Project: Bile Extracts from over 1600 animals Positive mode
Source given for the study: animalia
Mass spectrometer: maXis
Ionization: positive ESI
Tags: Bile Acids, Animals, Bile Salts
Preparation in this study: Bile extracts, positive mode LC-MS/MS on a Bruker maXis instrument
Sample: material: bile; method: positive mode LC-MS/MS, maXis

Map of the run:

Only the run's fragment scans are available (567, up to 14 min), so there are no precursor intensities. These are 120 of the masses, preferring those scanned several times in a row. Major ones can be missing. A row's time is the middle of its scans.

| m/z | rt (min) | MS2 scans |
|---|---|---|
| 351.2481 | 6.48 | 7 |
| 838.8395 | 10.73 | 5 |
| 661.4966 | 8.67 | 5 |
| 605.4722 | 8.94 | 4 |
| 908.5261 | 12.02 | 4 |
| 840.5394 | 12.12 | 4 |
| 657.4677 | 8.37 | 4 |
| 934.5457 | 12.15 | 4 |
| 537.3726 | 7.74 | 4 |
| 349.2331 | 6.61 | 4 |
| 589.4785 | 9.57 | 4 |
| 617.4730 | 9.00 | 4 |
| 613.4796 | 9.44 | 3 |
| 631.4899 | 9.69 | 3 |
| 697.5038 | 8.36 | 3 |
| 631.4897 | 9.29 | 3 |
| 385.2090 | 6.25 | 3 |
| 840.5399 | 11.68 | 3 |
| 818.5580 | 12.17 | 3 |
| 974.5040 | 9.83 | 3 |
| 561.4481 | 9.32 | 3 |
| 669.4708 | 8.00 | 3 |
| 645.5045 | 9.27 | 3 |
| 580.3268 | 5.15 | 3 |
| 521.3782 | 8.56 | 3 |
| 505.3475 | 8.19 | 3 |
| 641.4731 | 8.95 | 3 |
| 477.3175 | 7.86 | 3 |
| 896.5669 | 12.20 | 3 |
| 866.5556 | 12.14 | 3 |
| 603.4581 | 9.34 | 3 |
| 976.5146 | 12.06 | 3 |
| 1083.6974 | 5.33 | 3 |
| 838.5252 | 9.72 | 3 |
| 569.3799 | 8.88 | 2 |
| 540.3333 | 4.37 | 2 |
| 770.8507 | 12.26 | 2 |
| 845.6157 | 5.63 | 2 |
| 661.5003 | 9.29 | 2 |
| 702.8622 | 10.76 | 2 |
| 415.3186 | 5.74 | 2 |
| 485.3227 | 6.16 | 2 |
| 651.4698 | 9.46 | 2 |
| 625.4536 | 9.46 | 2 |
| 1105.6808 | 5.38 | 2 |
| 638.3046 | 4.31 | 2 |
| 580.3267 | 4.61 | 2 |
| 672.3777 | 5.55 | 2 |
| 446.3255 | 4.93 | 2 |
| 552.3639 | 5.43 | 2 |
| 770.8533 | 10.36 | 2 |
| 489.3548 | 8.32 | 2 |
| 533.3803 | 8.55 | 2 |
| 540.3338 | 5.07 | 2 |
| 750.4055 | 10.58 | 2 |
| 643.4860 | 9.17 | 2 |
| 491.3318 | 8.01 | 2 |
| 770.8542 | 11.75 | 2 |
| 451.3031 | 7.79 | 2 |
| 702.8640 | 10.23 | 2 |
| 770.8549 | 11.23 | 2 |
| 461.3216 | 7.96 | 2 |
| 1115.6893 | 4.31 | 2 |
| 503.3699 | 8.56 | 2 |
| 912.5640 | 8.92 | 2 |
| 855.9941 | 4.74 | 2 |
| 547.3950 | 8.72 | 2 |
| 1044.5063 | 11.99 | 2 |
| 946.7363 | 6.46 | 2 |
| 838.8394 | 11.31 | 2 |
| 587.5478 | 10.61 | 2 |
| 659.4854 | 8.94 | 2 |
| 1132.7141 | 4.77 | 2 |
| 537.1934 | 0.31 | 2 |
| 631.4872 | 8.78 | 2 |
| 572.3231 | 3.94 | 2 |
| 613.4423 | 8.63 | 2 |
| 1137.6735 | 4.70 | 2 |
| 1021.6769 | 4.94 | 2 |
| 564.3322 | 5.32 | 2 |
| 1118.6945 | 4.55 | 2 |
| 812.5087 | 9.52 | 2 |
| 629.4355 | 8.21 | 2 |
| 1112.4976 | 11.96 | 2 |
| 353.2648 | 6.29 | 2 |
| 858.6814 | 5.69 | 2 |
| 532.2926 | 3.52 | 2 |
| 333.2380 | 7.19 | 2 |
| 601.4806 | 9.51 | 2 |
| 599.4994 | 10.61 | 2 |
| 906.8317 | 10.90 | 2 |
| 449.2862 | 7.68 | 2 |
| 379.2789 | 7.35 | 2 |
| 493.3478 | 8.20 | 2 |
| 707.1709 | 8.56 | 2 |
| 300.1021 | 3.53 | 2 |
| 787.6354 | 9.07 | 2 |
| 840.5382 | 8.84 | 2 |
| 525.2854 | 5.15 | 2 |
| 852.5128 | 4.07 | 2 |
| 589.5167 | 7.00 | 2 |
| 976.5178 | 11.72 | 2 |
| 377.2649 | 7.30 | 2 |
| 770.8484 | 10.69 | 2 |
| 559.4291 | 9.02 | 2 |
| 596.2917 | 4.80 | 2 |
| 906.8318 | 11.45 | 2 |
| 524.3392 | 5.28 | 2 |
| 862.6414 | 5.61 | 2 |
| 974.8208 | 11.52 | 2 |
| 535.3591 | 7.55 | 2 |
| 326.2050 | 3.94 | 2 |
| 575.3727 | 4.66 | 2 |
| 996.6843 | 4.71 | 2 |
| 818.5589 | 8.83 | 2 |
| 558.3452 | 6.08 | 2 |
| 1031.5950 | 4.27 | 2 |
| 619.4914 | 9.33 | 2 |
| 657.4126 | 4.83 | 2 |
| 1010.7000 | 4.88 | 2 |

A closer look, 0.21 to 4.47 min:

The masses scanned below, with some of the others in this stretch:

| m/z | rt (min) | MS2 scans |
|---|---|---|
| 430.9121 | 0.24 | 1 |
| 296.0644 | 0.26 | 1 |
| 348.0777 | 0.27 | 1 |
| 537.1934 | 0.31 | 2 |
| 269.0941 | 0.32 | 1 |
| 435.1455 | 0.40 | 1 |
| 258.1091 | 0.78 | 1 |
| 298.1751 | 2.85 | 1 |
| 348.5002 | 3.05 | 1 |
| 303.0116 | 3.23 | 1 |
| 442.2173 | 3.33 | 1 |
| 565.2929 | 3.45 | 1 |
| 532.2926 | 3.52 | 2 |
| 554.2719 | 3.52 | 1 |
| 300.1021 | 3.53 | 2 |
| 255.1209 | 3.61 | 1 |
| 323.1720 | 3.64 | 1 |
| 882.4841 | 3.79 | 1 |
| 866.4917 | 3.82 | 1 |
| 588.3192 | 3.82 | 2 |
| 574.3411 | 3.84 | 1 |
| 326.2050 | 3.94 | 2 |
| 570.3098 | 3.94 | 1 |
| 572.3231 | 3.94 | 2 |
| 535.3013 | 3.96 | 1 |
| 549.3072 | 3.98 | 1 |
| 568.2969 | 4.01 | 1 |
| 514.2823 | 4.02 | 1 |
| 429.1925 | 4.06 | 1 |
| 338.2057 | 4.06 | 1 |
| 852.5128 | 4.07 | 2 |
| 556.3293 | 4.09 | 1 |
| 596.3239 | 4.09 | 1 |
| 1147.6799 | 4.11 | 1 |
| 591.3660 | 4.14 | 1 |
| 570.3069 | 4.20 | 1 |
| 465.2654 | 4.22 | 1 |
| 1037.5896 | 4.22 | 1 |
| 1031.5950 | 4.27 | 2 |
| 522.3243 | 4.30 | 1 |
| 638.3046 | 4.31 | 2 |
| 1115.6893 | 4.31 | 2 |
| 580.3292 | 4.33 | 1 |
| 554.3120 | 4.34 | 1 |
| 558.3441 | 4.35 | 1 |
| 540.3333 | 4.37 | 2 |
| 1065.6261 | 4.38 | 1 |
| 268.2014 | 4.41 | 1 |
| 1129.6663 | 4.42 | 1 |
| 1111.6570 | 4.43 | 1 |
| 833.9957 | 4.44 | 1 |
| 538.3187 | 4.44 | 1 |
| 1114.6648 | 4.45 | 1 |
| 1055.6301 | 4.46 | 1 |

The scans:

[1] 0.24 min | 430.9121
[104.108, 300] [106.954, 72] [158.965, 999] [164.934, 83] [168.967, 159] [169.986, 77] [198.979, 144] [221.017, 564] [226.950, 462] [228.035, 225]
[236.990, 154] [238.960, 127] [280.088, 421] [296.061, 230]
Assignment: Likely salt cluster ion. A better scan would help confirm this. Estimated probability 0.78.

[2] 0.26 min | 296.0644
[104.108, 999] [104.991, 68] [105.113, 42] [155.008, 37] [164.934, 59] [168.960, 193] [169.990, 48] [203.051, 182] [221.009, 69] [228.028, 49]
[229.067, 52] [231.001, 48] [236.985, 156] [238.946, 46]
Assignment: [M+K]+ of C8H20NO6P, probably Glycero-3-phosphocholine, C[N+](C)(C)CCOP(=O)([O-])OCC(O)CO. A better scan would help confirm this. Estimated probability 0.80.
Peak assignments: 104.108 C5H14NO+ choline; 164.934 CH3KO5P+
Ranked candidates for C8H20NO6P [M+K]+: 80% Glycero-3-phosphocholine, C[N+](C)(C)CCOP(=O)([O-])OCC(O)CO; 20% something else

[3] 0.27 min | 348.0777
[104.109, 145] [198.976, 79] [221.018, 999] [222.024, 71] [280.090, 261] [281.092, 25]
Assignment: Unassigned.

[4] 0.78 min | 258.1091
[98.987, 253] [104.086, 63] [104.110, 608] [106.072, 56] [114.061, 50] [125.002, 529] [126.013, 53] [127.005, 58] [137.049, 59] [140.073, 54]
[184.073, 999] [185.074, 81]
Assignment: The ion is C8H21NO6P+. Estimated probability 0.92. Likely class: Glycerophospholipids. A better scan would help confirm this.
Peak assignments: 184.073 C5H15NO4P+ loss of C3H6O2

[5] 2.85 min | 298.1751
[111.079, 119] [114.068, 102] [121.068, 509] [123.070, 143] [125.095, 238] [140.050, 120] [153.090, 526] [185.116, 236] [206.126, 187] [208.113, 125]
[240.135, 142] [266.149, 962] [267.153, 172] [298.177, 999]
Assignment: Neutral losses: CH4O to 266.149.

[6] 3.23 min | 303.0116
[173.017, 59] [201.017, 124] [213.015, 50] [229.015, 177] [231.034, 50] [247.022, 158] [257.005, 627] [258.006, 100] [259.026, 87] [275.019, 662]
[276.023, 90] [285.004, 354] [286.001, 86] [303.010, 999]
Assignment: Tentatively Ellagic acid, O=c1oc2c(O)c(O)cc3c(=O)oc4c(O)c(O)cc1c4c23 (C14H6O8, [M+H]+). A better scan would help confirm this. Estimated probability 0.54.
Peak assignments: 247.022 C12H7O6+ loss of C2O2; 275.019 C13H7O7+ loss of CO; 303.010 C14H7O8+ precursor
Ranked candidates for C14H6O8 [M+H]+: 54% Ellagic acid, O=c1oc2c(O)c(O)cc3c(=O)oc4c(O)c(O)cc1c4c23; 46% something else

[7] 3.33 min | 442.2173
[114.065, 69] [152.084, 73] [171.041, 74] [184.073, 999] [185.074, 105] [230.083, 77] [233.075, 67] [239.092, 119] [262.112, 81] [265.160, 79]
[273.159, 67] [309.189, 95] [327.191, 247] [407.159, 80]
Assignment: Likely formula C18H36NO9P ([M+H]+, ion C18H37NO9P+). A better scan would help confirm this. Estimated probability 0.71.
Peak assignments: 171.041 C4H12O5P+; 184.073 C5H15NO4P+; 239.092 C12H15O5+; 273.159 C14H26O3P+; 327.191 C14H32O6P+
Ranked candidates for C18H36NO9P [M+H]+: 26% CC(=O)OC(COCCCCCCCC(=O)O)COP(=O)([O-])OCC[N+](C)(C)C; 74% something else

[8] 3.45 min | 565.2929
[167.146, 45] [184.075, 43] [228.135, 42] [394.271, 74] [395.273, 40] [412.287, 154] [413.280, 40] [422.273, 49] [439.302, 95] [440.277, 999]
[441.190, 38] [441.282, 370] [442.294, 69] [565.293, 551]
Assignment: Best ion formula, uncertain: C27H46N2NaO7S+. Estimated probability 0.54.
Peak assignments: 228.135 C13H19NNaO+; 565.293 C27H46N2NaO7S+ precursor

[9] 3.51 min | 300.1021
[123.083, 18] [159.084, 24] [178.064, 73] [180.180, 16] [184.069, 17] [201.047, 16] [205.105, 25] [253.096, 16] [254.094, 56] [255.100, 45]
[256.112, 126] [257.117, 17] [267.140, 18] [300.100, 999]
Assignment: Neutral losses: CO2 to 256.112, C2H8NO4P to 159.084.

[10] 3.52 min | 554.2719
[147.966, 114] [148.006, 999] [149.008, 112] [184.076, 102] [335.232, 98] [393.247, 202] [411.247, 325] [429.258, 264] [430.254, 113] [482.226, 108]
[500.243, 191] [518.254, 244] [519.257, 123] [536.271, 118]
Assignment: Likely formula C26H45NO8S ([M+Na]+, ion C26H45NNaO8S+). Estimated probability 0.87. Likely class: Steroids and steroid derivatives.
Peak assignments: 147.966 CH3NNaO4S+; 148.006 C4H6NO3S+; 429.258 C24H38NaO5+
Ranked candidates for C26H45NO8S [M+Na]+: 8% CC(CCC(=O)NCCS(=O)(=O)O)C1CCC2C3C(O)C(O)C4CC(O)CCC4(C)C3CC(O)C12C (in silico); 4% CC(CCC(=O)NCCS(=O)(=O)O)C1CCC2C3C(O)CC4C(O)C(O)CCC4(C)C3CC(O)C12C; 88% something else

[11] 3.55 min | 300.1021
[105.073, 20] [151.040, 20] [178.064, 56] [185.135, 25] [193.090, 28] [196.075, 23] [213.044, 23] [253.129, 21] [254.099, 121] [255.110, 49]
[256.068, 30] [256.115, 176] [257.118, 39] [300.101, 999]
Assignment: Neutral losses: CH2O2 to 254.099. Formula candidates: C17H15FNO3+ 0.32; C17H18NO2S+ 0.08.

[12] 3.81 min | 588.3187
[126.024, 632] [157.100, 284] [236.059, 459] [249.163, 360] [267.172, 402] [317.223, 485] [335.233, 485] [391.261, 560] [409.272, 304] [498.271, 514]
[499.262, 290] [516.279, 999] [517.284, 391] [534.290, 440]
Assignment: Likely formula C29H49NO9S ([M+H]+, ion C29H50NO9S+). Estimated probability 0.71. Likely class: Steroids and steroid derivatives.
Peak assignments: 157.100 C12H13+; 236.059 C8H14NO5S+; 249.163 C19H21+; 267.172 C19H23O+; 317.223 C24H29+; 391.261 C27H35O2+; 409.272 C27H37O3+; 516.279 C29H42NO5S+; 534.290 C29H44NO6S+ loss of 3 H2O

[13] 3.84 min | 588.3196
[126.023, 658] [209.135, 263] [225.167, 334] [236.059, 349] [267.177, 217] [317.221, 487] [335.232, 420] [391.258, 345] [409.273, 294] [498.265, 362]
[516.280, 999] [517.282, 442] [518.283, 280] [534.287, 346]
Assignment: Neutral losses: 3 H2O to 534.287. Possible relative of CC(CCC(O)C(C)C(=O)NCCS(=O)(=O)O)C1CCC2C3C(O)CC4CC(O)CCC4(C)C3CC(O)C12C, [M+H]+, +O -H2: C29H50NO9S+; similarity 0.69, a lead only.

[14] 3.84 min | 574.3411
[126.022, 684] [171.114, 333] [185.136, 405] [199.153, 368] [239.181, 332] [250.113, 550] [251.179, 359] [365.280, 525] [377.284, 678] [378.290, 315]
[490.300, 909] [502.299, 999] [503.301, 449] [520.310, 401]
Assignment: Likely CC(CCC(O)C(C)C(=O)NCCS(=O)(=O)O)C1CCC2C3C(O)CC4CC(O)CCC4(C)C3CC(O)C12C or a close isomer (C29H51NO8S, [M+H]+). Estimated probability 0.87. Likely class: Steroids and steroid derivatives. A better scan would help confirm this.
Peak assignments: 126.022 C2H8NO3S+; 185.136 C11H21S+; 199.153 C12H23S+; 251.179 C19H23+; 365.280 C26H37O+; 490.300 C28H44NO4S+; 502.299 C29H44NO4S+; 520.310 C29H46NO5S+ loss of 3 H2O
Ranked candidates for C29H51NO8S [M+H]+: 24% CC(CCC(O)C(C)C(=O)NCCS(=O)(=O)O)C1CCC2C3C(O)CC4CC(O)CCC4(C)C3CC(O)C12C; 76% something else

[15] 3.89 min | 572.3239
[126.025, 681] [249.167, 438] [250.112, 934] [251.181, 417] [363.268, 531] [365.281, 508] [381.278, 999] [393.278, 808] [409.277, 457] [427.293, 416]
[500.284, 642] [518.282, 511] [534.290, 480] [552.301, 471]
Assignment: Formula candidates: C29H50NO8S+ 0.17.

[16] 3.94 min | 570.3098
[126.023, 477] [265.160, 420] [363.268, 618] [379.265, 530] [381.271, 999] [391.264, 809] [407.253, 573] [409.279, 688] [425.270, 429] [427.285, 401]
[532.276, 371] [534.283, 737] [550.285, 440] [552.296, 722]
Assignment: Best ion formula, uncertain: C29H48NO8S+. A better scan would help confirm this. Estimated probability 0.88.
Peak assignments: 126.023 C2H8NO3S+; 534.283 C29H44NO6S+ loss of 2 H2O; 552.296 C29H46NO7S+ loss of H2O

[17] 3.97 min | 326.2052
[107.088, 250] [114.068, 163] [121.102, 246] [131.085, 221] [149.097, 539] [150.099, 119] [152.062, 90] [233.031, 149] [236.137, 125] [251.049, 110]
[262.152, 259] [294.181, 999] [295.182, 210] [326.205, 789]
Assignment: Neutral losses: CH4O to 294.181. Fragments with one fitting formula: 121.102 C9H13+.

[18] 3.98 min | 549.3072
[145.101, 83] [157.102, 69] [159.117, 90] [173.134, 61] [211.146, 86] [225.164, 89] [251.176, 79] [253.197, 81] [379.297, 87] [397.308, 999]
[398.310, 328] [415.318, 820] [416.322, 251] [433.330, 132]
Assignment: Best ion formula, uncertain: C27H49O9S+. A better scan would help confirm this. Much of the strong signal is not assigned to this ion.

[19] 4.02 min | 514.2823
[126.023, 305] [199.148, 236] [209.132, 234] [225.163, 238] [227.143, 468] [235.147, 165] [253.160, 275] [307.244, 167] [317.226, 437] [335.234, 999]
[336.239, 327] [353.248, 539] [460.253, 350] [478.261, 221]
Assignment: Tentatively 7-oxo-taurodeoxycholate, CC(CCC(=O)NCCS(=O)(=O)O)C1CCC2C3C(=O)CC4CC(O)CCC4(C)C3CC(O)C12C (C26H43NO7S, [M+H]+). Estimated probability 0.52. Likely class: Steroids and steroid derivatives.
Peak assignments: 126.023 C2H8NO3S+; 199.148 C15H19+; 209.132 C16H17+; 225.163 C17H21+; 227.143 C16H19O+; 235.147 C18H19+; 317.226 C24H29+; 335.234 C24H31O+; 460.253 C26H38NO4S+ loss of 3 H2O; 478.261 C26H40NO5S+ loss of 2 H2O
Ranked candidates for C26H43NO7S [M+H]+: 52% 7-oxo-taurodeoxycholate, CC(CCC(=O)NCCS(=O)(=O)O)C1CCC2C3C(=O)CC4CC(O)CCC4(C)C3CC(O)C12C; 48% something else

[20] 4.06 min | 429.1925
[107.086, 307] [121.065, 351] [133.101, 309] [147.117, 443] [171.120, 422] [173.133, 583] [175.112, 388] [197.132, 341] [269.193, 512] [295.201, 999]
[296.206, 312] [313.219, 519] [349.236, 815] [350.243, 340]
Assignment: Neutral losses: SO3 to 349.236. Fragments with one fitting formula: 173.133 C13H17+, 147.117 C11H15+, 133.101 C10H13+, 107.086 C8H11+.

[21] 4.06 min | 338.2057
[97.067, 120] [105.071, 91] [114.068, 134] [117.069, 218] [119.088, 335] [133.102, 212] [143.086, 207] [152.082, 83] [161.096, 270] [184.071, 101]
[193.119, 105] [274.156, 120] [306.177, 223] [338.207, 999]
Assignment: Fragments with one fitting formula: 143.086 C11H11+, 133.102 C10H13+.

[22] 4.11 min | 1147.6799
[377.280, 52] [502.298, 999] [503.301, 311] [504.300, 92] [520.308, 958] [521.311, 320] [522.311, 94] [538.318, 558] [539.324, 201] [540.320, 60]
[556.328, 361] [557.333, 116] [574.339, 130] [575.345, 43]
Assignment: Best ion formula, uncertain: C58H103N2O16S2+. A better scan would help confirm this. Much of the strong signal is not assigned to this ion.

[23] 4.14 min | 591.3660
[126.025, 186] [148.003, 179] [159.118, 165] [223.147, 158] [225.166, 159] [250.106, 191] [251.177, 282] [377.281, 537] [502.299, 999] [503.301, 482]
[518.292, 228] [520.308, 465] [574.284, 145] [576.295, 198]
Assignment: Tentatively CC(CCC(O)C(C)C(=O)NCCS(=O)(=O)O)C1CCC2C3C(O)CC4CC(O)CCC4(C)C3CC(O)C12C or a related isomer (C29H51NO8S, [M+NH4]+). Estimated probability 0.61. Likely class: Steroids and steroid derivatives.
Peak assignments: 159.118 C9H19S+; 225.166 C14H25S+; 250.106 C13H16NO4+; 502.299 C29H44NO4S+; 520.308 C29H46NO5S+
Ranked candidates for C29H51NO8S [M+NH4]+: 22% CC(CCC(O)C(C)C(=O)NCCS(=O)(=O)O)C1CCC2C3C(O)CC4CC(O)CCC4(C)C3CC(O)C12C; 78% something else

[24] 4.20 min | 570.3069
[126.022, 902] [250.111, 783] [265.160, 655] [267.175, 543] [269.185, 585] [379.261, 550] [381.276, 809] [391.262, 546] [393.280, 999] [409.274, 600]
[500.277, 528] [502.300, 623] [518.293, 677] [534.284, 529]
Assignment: Best ion formula, uncertain: C29H48NO8S+. A better scan would help confirm this. Estimated probability 0.79.
Peak assignments: 126.022 C2H8NO3S+; 250.111 C10H20NO4S+; 379.261 C26H35O2+; 381.276 C26H37O2+; 534.284 C29H44NO6S+ loss of 2 H2O

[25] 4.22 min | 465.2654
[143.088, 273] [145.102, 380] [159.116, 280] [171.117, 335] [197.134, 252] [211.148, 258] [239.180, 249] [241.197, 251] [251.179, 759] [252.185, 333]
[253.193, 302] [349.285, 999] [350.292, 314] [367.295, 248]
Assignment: Best ion formula, uncertain: C26H41O5S+. A better scan would help confirm this. Estimated probability 0.70.
Peak assignments: 143.088 C8H15S+; 145.102 C11H13+; 159.116 C12H15+; 171.117 C13H15+; 197.134 C12H21S+; 211.148 C16H19+; 251.179 C19H23+; 253.193 C19H25+

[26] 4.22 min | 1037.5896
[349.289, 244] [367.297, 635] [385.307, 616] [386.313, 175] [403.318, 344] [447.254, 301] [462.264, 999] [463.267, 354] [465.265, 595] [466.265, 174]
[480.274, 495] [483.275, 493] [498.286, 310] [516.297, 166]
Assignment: The ion is C52H93O16S2+. A better scan would help confirm this. Estimated probability 0.97.
Peak assignments: 367.297 C26H39O+; 385.307 C26H41O2+; 403.318 C26H43O3+

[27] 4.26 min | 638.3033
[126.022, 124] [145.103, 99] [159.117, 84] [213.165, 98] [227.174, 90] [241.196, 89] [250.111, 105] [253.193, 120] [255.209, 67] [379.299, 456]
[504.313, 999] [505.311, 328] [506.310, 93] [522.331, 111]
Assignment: Likely Fiboflapon, CCOc1ccc(-c2ccc(Cn3c(CC(C)(C)C(=O)O)c(SC(C)(C)C)c4cc(OCc5ccc(C)cn5)ccc43)cc2)cn1 or a close isomer (C38H43N3O4S, [M+H]+). A better scan would help confirm this. Estimated probability 0.76.
Peak assignments: 126.022 C2H8NO3S+; 145.103 C8H17S+; 159.117 C12H15+; 213.165 C16H21+; 227.174 C12H23N2O2+; 250.111 C10H20NO4S+; 255.209 C19H27+; 505.311 C36H41O2+; 522.331 C36H44NO2+
Ranked candidates for C38H43N3O4S [M+H]+: 40% Fiboflapon, CCOc1ccc(-c2ccc(Cn3c(CC(C)(C)C(=O)O)c(SC(C)(C)C)c4cc(OCc5ccc(C)cn5)ccc43)cc2)cn1; 60% something else

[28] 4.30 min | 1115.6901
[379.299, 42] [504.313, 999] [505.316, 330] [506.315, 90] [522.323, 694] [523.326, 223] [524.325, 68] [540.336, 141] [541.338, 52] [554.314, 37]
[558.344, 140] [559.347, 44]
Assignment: The ion is C58H103N2O14S2+.

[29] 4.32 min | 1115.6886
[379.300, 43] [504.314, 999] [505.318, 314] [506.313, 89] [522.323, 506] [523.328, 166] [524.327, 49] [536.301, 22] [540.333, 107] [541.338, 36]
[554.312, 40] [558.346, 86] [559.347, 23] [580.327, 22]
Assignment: The ion is C58H103N2O14S2+.

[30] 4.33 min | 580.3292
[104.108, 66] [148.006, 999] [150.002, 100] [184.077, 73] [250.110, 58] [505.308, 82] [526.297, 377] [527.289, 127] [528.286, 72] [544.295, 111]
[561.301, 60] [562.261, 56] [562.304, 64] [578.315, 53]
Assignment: Best ion formula, uncertain: C29H51NNaO7S+. Estimated probability 0.54. Likely class: Steroids and steroid derivatives.
Peak assignments: 104.108 C5H14NO+; 148.006 C4H6NO3S+; 250.110 C10H20NO4S+
Ranked candidates for C29H51NO7S [M+Na]+: 23% CC(CCCC(C)C1CCC2C3C(O)CC4CC(O)CCC4(C)C3CC(O)C12C)C(=O)NCCS(=O)(=O)O; 77% something else

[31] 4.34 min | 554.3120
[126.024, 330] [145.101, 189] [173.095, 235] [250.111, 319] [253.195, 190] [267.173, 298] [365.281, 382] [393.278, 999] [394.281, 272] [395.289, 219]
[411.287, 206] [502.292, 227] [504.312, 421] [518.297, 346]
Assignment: Best ion formula, uncertain: C29H48NO7S+. Estimated probability 0.54.
Peak assignments: 145.101 C11H13+; 173.095 C12H13O+; 250.111 C10H20NO4S+; 253.195 C19H25+; 267.173 C19H23O+; 365.281 C26H37O+; 393.278 C27H37O2+; 411.287 C27H39O3+; 518.297 C29H44NO5S+ loss of 2 H2O

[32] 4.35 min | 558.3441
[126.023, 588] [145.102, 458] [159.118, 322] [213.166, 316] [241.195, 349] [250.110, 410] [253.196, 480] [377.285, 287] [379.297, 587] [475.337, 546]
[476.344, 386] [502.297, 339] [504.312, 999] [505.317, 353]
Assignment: Tentatively CC(CCCC(C)C1CCC2C3C(O)CC4CC(O)CCC4(C)C3CC(O)C12C)C(=O)NCCS(=O)(=O)O or a related isomer (C29H51NO7S, [M+H]+). Estimated probability 0.50. Likely class: Steroids and steroid derivatives.
Peak assignments: 126.023 C2H8NO3S+; 145.102 C11H13+; 159.118 C12H15+; 213.166 C13H25S+; 241.195 C18H25+; 250.110 C10H20NO4S+; 379.297 C27H39O+; 475.337 C29H47O5+; 476.344 C25H50NO5S+ loss of C4H2O2; 504.312 C29H46NO4S+ loss of 3 H2O
Ranked candidates for C29H51NO7S [M+H]+: 39% CC(CCCC(C)C1CCC2C3C(O)CC4CC(O)CCC4(C)C3CC(O)C12C)C(=O)NCCS(=O)(=O)O; 61% something else

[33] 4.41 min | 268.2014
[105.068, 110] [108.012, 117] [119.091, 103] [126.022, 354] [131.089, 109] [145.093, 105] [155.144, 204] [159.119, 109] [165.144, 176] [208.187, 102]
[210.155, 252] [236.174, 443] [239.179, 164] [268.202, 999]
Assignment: Neutral losses: CH4O to 236.174. Fragments with one fitting formula: 155.144 C10H19O+.

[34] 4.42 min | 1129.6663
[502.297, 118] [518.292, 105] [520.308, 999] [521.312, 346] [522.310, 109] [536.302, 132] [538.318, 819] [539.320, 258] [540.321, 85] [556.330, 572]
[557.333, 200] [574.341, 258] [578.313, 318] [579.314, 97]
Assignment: Best ion formula, uncertain: C58H101N2O15S2+. This ion alone may not settle the call. Much of the strong signal is not assigned to this ion.

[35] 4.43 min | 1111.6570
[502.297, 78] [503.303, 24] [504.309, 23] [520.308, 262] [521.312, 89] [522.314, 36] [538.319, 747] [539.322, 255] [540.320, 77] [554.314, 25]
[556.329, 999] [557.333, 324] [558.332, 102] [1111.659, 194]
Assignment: The ion is C58H99N2O14S2+. This ion alone may not settle the call. Much of the strong signal is not assigned to this ion.

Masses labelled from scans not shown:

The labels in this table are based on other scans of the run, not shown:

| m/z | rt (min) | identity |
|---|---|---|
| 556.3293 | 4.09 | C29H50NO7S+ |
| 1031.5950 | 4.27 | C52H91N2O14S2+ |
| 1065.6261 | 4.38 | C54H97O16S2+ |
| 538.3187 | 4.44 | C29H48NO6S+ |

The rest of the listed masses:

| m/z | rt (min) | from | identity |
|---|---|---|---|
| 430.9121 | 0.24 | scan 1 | probably a salt cluster ion |
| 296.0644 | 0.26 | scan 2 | likely Glycero-3-phosphocholine, C8H20NO6P [M+K]+ |
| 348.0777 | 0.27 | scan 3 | unknown |
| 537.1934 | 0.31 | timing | probably [2M+Na]+ of the molecule that gives 296.0644 (likely Glycero-3-phosphocholine) |
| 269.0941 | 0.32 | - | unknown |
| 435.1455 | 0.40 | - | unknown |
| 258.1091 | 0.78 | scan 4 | probably C8H21NO6P+ |
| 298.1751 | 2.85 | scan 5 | unknown |
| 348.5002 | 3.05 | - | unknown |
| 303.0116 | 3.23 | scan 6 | tentatively Ellagic acid, C14H6O8 [M+H]+ |
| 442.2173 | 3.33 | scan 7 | probably C18H36NO9P [M+H]+ |
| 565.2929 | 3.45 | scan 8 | tentatively C27H46N2NaO7S+ |
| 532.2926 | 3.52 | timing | probably [M+H]+ of the molecule that gives 554.2719 (C26H45NO8S) |
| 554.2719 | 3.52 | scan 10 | probably C26H45NO8S [M+Na]+ |
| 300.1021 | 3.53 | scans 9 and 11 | unknown |
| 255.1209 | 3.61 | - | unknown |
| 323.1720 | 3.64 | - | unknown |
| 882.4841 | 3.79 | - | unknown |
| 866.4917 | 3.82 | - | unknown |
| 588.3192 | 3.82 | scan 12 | probably C29H49NO9S [M+H]+ |
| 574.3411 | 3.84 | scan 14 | likely CC(CCC(O)C(C)C(=O)NCCS(=O)(=O)O)C1CCC2C3C(O)CC4CC(O)CCC4(C)C3CC(O)C12C or an isomer, C29H51NO8S [M+H]+ |
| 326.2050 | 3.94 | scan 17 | unknown |
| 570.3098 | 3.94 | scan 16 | tentatively C29H48NO8S+ |
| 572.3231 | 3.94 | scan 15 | unknown |
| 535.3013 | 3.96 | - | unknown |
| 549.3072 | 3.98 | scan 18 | tentatively C27H49O9S+ (the spectrum may be mixed) |
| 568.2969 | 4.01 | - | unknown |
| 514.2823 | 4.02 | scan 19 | tentatively 7-oxo-taurodeoxycholate, C26H43NO7S [M+H]+ |
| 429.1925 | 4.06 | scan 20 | unknown |
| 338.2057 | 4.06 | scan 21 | unknown |
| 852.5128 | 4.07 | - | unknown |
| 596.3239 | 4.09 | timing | probably [M+Na]+ of the molecule that gives 591.3660 (C29H51NO8S) |
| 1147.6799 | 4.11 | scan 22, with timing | probably [2M+H]+ of the molecule that gives 591.3660 (C29H51NO8S) |
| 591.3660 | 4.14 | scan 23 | tentatively CC(CCC(O)C(C)C(=O)NCCS(=O)(=O)O)C1CCC2C3C(O)CC4CC(O)CCC4(C)C3CC(O)C12C or an isomer, C29H51NO8S [M+NH4]+ |
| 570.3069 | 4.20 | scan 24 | tentatively C29H48NO8S+ |
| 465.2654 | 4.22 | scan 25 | tentatively C26H41O5S+ |
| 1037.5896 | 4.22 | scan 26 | probably C52H93O16S2+ |
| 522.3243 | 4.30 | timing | probably [M+H-2H2O]+ of the molecule that gives 558.3441 (C29H51NO7S) |
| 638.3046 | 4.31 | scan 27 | likely Fiboflapon or an isomer, C38H43N3O4S [M+H]+ |
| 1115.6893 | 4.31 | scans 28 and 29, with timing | probably [2M+H]+ of the molecule that gives 558.3441 (C29H51NO7S) |
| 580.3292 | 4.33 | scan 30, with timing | probably [M+Na]+ of the molecule that gives 558.3441 (C29H51NO7S) |
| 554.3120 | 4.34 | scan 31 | tentatively C29H48NO7S+ |
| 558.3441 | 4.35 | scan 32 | tentatively CC(CCCC(C)C1CCC2C3C(O)CC4CC(O)CCC4(C)C3CC(O)C12C)C(=O)NCCS(=O)(=O)O or an isomer, C29H51NO7S [M+H]+ |
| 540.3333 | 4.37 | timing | probably [M+H-H2O]+ of the molecule that gives 558.3441 (C29H51NO7S) |
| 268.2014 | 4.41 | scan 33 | unknown |
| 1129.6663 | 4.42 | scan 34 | tentatively C58H101N2O15S2+ (the spectrum may be mixed) |
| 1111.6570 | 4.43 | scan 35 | probably C58H99N2O14S2+ (the spectrum may be mixed) |
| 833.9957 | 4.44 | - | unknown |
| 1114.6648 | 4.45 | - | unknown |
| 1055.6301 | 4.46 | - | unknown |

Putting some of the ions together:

- At 0.26 min, 2 masses probably come from one molecule, likely Glycero-3-phosphocholine (C8H20NO6P): 296.0644 [M+K]+ and 537.1934 [2M+Na]+.
- At 3.52 min, 2 masses probably come from one molecule, C26H45NO8S: 554.2719 [M+Na]+ and 532.2926 [M+H]+.
- At 4.14 min, 3 masses probably come from one molecule, tentatively CC(CCC(O)C(C)C(=O)NCCS(=O)(=O)O)C1CCC2C3C(O)CC4CC(O)CCC4(C)C3CC(O)C12C or an isomer (C29H51NO8S): 591.3660 [M+NH4]+, 596.3239 [M+Na]+ and 1147.6799 [2M+H]+.
- At 4.35 min, 5 masses probably come from one molecule, tentatively CC(CCCC(C)C1CCC2C3C(O)CC4CC(O)CCC4(C)C3CC(O)C12C)C(=O)NCCS(=O)(=O)O or an isomer (C29H51NO7S): 558.3441 [M+H]+, 580.3292 [M+Na]+, 540.3333 [M+H-H2O]+, 522.3243 [M+H-2H2O]+ and 1115.6893 [2M+H]+.